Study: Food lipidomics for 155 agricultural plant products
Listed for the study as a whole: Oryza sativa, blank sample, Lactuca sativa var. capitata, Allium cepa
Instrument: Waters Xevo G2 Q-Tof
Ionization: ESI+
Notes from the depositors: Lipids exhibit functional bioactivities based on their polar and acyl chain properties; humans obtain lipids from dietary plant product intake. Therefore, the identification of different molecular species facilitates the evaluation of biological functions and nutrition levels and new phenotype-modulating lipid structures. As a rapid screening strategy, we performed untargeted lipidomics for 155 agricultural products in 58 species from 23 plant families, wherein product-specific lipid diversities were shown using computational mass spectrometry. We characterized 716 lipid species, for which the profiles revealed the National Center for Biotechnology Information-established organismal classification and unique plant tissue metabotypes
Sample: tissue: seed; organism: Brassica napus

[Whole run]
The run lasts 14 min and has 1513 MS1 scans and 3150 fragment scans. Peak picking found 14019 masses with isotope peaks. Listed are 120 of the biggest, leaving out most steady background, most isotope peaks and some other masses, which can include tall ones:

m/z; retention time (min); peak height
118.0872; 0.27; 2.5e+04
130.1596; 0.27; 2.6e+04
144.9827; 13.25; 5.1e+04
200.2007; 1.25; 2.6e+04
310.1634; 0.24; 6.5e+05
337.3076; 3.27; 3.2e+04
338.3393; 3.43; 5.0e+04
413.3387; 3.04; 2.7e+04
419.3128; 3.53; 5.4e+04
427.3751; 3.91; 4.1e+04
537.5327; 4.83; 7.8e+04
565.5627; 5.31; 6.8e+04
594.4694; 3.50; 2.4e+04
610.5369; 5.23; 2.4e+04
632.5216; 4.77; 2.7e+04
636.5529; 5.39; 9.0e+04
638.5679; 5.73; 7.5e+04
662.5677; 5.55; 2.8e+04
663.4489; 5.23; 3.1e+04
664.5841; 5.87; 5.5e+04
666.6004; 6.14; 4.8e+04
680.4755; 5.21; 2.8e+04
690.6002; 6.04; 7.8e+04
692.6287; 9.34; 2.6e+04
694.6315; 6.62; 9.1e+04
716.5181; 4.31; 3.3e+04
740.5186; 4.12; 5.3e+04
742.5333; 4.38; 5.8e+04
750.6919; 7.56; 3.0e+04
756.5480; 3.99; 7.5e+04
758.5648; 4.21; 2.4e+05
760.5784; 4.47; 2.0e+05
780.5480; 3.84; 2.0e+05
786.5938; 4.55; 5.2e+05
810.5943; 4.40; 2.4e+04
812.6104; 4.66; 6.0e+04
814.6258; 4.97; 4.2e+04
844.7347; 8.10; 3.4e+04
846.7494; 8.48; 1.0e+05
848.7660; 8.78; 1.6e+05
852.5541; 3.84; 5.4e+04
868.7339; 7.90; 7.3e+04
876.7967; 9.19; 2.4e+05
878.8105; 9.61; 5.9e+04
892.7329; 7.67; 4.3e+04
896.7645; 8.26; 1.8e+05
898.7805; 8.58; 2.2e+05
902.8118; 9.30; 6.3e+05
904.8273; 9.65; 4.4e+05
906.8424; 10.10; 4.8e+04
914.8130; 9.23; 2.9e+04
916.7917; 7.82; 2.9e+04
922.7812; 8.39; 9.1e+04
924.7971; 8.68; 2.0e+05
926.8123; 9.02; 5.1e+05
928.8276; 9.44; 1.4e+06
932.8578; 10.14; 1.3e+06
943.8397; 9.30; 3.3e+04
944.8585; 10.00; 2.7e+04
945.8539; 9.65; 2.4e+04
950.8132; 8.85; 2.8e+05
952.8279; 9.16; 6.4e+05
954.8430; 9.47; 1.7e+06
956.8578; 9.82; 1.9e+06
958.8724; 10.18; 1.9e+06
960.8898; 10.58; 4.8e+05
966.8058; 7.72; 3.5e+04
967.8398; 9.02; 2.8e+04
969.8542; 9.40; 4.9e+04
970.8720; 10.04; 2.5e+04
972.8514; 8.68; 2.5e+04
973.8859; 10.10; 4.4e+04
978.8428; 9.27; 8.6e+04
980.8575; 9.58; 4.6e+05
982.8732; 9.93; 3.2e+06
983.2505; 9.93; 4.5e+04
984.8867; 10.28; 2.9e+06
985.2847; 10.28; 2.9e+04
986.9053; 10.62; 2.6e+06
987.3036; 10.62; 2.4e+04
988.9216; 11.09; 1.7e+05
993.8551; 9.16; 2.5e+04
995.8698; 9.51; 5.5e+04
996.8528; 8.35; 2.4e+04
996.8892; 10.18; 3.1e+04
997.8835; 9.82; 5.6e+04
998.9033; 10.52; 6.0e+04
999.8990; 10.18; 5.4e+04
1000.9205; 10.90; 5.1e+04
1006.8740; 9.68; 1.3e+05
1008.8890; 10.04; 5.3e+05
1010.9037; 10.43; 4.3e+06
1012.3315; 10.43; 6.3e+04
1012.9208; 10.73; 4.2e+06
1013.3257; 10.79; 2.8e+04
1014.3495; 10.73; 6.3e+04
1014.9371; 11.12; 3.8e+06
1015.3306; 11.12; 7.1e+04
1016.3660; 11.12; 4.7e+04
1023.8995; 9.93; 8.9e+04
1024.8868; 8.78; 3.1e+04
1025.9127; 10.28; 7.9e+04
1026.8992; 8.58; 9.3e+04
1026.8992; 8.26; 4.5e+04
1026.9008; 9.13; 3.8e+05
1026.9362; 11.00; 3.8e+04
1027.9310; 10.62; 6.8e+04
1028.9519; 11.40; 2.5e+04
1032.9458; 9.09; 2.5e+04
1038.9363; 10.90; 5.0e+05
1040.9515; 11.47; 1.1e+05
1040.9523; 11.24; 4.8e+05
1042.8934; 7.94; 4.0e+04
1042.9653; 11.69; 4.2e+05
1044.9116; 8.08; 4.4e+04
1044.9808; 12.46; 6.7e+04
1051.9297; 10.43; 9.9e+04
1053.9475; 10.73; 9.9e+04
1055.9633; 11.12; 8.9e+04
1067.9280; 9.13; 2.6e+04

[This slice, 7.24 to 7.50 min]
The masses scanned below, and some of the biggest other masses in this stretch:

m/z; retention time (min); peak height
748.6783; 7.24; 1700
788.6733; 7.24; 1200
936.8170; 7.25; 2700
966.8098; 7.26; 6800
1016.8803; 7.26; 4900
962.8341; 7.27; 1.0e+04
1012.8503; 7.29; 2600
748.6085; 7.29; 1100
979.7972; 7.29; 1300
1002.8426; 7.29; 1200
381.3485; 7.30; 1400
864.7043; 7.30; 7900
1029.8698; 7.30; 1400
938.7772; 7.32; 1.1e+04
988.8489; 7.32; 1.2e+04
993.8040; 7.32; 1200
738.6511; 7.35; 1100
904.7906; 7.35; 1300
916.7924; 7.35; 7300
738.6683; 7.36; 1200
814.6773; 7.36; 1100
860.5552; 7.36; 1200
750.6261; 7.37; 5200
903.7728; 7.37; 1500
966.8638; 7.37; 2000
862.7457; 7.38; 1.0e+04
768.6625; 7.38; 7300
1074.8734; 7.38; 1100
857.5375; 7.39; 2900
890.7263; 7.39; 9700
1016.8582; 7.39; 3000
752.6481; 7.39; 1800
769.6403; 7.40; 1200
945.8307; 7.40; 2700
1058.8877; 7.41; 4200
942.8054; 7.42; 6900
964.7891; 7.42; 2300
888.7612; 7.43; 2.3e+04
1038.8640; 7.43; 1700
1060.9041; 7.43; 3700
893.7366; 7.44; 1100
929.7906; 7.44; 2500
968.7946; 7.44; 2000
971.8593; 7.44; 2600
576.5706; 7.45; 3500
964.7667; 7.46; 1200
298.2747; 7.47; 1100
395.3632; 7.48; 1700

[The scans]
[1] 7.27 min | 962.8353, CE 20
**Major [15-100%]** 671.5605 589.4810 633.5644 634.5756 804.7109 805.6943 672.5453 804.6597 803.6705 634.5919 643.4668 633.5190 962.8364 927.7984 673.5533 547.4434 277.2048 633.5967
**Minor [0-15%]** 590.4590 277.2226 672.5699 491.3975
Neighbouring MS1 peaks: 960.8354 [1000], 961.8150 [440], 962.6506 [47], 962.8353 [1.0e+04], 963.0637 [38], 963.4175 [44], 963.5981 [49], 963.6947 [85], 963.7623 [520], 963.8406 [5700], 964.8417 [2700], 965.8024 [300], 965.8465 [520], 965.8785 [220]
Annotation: Composition C59H112NO8+; not identified further. (p = 0.96). Likely class: Fatty Acyls. A better scan would help confirm this.
Fragment ions:
- 962.8364 C59H112NO8+ (precursor)
- 927.7984 C59H107O7+ (H2O + NH3 lost)
- 805.6943 C50H93O7+ (C9H19NO lost)
- 804.7109 C50H94NO6+ (C9H18O2 lost)
- 672.5699 C43H76O5+•
- 634.5756 C40H76NO4+
- 633.5644 C37H77O7+
- 589.4810 C37H65O5+
- 491.3975 C30H53NO4+•
- 277.2048 C17H27NO2+•

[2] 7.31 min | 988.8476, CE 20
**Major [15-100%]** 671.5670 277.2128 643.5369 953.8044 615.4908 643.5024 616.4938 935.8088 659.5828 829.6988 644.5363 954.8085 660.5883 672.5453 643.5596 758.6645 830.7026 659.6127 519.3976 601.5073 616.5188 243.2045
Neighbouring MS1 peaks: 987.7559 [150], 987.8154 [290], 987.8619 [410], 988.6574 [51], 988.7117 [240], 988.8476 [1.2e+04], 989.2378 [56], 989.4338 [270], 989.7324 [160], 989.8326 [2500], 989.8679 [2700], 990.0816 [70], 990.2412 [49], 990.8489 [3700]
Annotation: Tentative composition C61H114NO8+. (p = 0.71).
Fragment ions:
- 954.8085 C60H108NO7+
- 935.8088 C61H107O6+ (2 H2O + NH3 lost)
- 830.7026 C52H94O7+•
- 758.6645 C48H88NO5+
- 659.5828 C39H79O7+
- 644.5363 C41H72O5+•
- 616.4938 C38H66NO5+
- 601.5073 C38H67NO4+•
- 519.3976 C39H51+

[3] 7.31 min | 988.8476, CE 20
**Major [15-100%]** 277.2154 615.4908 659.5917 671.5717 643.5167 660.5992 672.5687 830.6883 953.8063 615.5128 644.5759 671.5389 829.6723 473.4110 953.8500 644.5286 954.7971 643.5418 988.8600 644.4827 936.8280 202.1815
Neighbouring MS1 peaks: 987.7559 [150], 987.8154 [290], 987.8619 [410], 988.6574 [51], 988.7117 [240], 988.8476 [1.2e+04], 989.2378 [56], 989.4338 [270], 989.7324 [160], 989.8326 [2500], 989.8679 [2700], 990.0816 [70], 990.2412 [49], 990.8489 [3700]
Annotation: Tentative composition C61H114NO8+. A better scan would help confirm this.

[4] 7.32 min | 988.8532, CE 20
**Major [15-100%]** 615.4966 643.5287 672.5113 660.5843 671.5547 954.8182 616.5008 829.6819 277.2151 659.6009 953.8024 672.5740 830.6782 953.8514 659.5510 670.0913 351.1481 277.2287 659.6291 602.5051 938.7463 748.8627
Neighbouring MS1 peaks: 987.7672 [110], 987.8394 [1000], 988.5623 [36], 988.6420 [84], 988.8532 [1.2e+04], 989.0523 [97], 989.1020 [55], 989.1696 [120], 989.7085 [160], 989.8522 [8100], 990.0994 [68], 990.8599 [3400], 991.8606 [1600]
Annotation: Tentative composition C61H114NO8+. A better scan would help confirm this.

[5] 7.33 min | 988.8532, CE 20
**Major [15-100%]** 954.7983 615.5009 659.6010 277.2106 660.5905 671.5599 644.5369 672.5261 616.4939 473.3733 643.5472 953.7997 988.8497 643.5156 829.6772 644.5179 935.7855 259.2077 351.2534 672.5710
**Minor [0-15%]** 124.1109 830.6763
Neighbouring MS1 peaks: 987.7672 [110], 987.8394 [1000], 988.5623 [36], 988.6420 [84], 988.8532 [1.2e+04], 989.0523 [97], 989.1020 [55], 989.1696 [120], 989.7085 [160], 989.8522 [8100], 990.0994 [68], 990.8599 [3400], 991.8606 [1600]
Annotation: Tentative composition C61H114NO8+. A better scan would help confirm this.

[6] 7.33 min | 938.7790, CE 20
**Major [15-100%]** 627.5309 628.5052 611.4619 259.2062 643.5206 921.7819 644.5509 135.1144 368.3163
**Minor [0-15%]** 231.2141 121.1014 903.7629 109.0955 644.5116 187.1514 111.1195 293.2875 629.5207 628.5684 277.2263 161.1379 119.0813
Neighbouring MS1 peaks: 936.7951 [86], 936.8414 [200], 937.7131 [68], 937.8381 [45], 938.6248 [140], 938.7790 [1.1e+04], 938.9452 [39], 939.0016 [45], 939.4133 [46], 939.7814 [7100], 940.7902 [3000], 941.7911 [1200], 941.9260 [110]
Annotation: Tentative composition C59H104NO7+. A better scan would help confirm this.

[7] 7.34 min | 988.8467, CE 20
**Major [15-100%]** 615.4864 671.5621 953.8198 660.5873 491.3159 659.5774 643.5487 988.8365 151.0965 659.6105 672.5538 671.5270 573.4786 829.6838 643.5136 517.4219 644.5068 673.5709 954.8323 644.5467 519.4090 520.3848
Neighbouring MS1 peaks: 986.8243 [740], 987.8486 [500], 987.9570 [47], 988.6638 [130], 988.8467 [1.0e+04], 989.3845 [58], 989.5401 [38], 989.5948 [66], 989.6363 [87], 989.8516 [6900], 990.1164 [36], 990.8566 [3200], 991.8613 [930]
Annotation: Tentative composition C61H114NO8+. A better scan would help confirm this. (p = 0.75).
Fragment ions:
- 953.8198 C61H109O7+ (H2O + NH3 lost)
- 671.5621 C43H75O5+
- 644.5467 C37H74NO7+
- 644.5068 C36H70NO8+
- 643.5487 C38H75O7+
- 643.5136 C37H71O8+
- 615.4864 C38H65NO5+•
- 519.4090 C35H53NO2+•
- 491.3159 C32H43O4+
- 151.0965 C6H15O4+

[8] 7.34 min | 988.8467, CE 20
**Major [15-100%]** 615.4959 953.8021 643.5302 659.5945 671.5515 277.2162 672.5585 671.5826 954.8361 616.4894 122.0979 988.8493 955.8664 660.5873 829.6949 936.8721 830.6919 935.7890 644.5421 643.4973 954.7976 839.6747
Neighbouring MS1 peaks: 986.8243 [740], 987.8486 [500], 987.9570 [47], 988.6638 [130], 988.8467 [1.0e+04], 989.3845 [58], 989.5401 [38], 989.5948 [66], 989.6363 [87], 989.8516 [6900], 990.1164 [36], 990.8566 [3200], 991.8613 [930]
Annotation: Tentative composition C61H114NO8+. (p = 0.56).
Fragment ions:
- 988.8493 C61H114NO8+ (precursor)
- 829.6949 C52H93O7+ (C9H21NO lost)
- 672.5585 C42H74NO5+
- 671.5826 C40H79O7+
- 671.5515 C42H73NO5+•
- 659.5945 C43H79O4+
- 643.5302 C41H71O5+
- 615.4959 C39H67O5+
- 277.2162 C18H29O2+

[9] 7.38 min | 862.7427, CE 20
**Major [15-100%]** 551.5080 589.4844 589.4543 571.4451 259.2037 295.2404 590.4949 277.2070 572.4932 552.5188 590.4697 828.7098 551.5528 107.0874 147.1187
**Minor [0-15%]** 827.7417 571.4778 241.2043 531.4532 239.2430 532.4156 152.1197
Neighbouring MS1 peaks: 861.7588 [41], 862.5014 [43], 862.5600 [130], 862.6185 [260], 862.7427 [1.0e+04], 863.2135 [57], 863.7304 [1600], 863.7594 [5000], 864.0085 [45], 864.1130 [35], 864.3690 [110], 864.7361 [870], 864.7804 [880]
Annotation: Composition C53H100NO7+; not identified further. A better scan would help confirm this.

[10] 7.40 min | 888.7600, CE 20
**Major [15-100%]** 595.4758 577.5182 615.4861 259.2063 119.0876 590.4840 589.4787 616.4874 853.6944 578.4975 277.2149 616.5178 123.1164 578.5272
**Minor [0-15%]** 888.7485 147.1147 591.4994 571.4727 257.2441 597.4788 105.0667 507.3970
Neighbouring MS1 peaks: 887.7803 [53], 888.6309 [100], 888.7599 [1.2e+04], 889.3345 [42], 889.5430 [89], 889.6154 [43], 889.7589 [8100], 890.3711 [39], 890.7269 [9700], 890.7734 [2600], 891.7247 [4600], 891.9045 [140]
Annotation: Tentative composition C55H102NO7+. A better scan would help confirm this.

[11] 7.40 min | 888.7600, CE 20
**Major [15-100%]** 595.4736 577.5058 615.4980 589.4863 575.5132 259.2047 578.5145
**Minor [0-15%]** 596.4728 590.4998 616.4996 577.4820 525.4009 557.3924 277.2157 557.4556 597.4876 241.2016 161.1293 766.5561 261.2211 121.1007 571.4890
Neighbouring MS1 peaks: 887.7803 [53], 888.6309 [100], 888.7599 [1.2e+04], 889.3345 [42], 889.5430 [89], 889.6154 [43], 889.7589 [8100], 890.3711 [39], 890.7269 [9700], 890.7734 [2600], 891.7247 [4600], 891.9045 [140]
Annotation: Tentative composition C55H102NO7+. (p = 0.77).
Fragment ions:
- 615.4980 C39H67O5+
- 590.4998 C33H68NO7+
- 578.5145 C36H68NO4+
- 577.5058 C33H69O7+
- 577.4820 C36H65O5+
- 557.4556 C36H61O4+
- 525.4009 C30H55NO6+•
- 277.2157 C18H29O2+
- 261.2211 C18H29O+
- 259.2047 C18H27O+
- 121.1007 C9H13+

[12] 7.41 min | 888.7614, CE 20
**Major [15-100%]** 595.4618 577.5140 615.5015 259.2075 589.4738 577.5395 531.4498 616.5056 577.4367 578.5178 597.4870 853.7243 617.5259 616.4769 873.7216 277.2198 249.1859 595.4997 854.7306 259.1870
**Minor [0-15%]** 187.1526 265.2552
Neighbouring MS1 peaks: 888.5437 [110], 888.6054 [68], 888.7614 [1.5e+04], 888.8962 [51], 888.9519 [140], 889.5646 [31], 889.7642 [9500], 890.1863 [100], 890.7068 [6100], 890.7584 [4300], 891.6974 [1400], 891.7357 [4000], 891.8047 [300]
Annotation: Tentative composition C55H102NO7+. A better scan would help confirm this.

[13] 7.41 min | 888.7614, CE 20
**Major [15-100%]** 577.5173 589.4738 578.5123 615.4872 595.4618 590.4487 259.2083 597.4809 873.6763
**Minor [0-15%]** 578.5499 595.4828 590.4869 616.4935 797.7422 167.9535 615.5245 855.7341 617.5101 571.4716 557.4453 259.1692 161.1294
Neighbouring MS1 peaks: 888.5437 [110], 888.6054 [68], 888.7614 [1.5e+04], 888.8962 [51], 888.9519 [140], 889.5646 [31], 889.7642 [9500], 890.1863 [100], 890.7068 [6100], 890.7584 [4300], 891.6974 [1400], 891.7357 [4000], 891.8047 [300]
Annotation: Tentative composition C55H102NO7+. A better scan would help confirm this. (p = 0.79).
Fragment ions:
- 797.7422 C53H97O4+ (C2H5NO3 lost)
- 615.5245 C39H69NO4+•
- 615.4872 C38H65NO5+•
- 595.4828 C35H65NO6+•
- 578.5499 C37H72NO3+
- 578.5123 C36H68NO4+
- 577.5173 C37H69O4+
- 571.4716 C37H63O4+
- 259.1692 C17H23O2+

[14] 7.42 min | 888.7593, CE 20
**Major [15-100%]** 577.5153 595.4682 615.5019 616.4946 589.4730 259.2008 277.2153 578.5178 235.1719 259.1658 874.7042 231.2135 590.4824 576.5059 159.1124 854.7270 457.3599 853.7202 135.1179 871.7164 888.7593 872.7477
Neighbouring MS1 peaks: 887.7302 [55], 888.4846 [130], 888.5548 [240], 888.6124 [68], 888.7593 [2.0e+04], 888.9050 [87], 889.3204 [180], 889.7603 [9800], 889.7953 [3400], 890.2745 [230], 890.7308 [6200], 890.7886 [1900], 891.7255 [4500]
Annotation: Tentative composition C55H102NO7+. A better scan would help confirm this.

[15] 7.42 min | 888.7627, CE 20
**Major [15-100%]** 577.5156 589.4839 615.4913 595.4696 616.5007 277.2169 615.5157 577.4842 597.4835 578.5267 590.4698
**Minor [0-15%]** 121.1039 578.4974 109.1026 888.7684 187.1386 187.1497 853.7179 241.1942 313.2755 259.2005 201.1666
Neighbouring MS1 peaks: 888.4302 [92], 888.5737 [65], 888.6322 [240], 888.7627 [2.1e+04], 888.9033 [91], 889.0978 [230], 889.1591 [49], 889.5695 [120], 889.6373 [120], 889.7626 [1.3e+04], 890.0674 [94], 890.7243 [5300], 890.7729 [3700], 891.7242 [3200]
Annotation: Tentative composition C55H102NO7+. A better scan would help confirm this.

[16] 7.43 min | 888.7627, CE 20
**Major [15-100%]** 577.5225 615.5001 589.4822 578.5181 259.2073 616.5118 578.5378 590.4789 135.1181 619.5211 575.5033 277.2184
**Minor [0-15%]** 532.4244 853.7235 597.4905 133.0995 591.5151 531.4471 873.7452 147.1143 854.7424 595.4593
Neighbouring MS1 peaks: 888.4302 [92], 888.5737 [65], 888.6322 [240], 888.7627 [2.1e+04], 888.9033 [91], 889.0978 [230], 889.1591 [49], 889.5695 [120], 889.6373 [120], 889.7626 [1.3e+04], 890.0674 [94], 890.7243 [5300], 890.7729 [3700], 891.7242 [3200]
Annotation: Tentative composition C55H102NO7+. A better scan would help confirm this.

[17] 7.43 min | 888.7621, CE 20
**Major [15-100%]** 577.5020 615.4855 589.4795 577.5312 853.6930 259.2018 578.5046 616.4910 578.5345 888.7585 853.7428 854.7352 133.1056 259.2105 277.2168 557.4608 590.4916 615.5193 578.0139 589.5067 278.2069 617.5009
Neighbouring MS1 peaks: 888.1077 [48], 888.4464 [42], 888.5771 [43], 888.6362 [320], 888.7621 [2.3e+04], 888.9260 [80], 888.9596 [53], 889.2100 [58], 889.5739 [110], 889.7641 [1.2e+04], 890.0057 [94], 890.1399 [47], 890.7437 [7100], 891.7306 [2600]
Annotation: Composition C55H102NO7+; not identified further. A better scan would help confirm this.

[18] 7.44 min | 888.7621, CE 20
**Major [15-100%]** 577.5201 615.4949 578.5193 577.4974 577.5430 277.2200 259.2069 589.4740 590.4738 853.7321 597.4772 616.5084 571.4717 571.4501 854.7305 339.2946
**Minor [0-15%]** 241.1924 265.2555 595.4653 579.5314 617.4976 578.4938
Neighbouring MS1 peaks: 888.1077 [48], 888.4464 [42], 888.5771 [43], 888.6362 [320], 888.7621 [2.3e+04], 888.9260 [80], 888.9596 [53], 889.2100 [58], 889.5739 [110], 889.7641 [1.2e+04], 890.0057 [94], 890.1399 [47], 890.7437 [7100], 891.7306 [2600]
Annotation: Tentative composition C55H102NO7+. A better scan would help confirm this.

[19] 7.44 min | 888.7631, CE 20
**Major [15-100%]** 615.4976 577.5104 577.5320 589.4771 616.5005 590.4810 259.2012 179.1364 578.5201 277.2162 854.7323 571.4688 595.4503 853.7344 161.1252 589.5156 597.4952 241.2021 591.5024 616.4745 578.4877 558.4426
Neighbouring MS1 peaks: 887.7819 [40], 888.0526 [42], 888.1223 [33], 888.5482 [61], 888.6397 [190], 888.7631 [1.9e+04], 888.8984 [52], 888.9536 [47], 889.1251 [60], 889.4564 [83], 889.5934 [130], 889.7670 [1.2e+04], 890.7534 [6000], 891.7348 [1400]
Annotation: Tentative composition C55H102NO7+. A better scan would help confirm this.

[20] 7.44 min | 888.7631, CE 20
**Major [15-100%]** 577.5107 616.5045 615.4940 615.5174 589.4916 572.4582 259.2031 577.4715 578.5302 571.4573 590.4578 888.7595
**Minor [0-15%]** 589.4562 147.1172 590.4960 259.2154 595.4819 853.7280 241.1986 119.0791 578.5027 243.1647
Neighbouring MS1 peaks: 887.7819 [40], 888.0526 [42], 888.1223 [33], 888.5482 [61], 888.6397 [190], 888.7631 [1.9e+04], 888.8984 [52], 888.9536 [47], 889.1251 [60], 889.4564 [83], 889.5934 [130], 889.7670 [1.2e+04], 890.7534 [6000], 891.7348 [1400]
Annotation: Tentative composition C55H102NO7+. A better scan would help confirm this.

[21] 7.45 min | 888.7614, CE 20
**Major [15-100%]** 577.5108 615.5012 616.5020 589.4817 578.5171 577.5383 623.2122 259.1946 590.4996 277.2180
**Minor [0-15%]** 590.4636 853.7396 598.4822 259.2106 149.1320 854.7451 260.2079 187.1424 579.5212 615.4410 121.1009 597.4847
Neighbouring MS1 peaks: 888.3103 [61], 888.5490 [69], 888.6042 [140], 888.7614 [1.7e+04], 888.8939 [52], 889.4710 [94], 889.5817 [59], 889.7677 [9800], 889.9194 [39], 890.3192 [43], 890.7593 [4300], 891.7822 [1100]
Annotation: Tentative composition C55H102NO7+. A better scan would help confirm this.

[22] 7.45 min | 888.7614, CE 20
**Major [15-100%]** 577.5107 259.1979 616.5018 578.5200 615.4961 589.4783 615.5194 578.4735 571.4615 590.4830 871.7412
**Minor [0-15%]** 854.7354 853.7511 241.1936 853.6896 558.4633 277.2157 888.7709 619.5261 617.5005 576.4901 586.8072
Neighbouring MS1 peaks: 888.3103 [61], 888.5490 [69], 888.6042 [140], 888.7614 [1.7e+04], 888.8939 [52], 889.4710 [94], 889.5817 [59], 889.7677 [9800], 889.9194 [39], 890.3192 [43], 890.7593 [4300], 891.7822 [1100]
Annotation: Tentative composition C55H102NO7+. A better scan would help confirm this.

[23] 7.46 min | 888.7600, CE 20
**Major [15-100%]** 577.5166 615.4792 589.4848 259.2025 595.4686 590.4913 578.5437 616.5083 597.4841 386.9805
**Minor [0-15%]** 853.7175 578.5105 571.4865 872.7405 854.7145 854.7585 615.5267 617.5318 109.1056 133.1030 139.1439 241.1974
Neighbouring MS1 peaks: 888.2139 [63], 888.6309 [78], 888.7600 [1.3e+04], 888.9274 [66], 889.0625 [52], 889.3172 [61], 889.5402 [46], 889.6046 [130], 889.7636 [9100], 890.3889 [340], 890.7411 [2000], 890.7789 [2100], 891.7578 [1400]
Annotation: Tentative composition C55H102NO7+. A better scan would help confirm this.

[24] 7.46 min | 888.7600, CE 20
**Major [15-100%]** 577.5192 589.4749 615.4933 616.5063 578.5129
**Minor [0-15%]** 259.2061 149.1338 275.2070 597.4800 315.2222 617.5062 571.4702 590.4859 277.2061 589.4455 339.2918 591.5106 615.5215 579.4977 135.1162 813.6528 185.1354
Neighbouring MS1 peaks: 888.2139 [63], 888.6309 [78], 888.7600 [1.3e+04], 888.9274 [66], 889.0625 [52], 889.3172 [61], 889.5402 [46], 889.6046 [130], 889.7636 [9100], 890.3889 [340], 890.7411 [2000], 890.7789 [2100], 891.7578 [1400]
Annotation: Tentative composition C55H102NO7+.
Fragment ions:
- 616.5063 C39H68O5+•
- 615.5215 C36H71O7+
- 589.4455 C36H61O6+
- 579.4977 C36H67O5+
- 578.5129 C36H68NO4+
- 577.5192 C37H69O4+
- 571.4702 C37H63O4+
- 259.2061 C18H27O+
- 135.1162 C10H15+

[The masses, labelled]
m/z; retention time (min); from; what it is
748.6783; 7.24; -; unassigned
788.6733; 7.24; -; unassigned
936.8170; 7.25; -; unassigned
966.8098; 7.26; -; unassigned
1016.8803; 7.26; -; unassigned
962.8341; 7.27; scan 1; probably C59H112NO8+
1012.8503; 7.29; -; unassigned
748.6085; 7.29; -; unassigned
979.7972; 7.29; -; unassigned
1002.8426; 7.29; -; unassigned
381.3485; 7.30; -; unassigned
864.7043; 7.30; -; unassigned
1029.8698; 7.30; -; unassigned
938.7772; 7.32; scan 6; tentatively C59H104NO7+
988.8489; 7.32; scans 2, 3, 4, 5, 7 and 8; tentatively C61H114NO8+
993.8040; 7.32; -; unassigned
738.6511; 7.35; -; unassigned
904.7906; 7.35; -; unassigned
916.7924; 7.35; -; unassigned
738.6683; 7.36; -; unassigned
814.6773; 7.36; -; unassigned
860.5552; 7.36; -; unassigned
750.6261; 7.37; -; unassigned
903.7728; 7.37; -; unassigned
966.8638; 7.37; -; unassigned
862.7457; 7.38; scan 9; probably C53H100NO7+
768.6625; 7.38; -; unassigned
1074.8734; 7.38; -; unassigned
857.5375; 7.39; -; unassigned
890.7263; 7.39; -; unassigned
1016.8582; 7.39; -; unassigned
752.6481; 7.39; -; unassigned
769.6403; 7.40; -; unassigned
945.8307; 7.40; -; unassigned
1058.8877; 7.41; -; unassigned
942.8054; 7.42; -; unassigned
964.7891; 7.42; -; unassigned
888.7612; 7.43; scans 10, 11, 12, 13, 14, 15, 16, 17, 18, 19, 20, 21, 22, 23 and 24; tentatively C55H102NO7+
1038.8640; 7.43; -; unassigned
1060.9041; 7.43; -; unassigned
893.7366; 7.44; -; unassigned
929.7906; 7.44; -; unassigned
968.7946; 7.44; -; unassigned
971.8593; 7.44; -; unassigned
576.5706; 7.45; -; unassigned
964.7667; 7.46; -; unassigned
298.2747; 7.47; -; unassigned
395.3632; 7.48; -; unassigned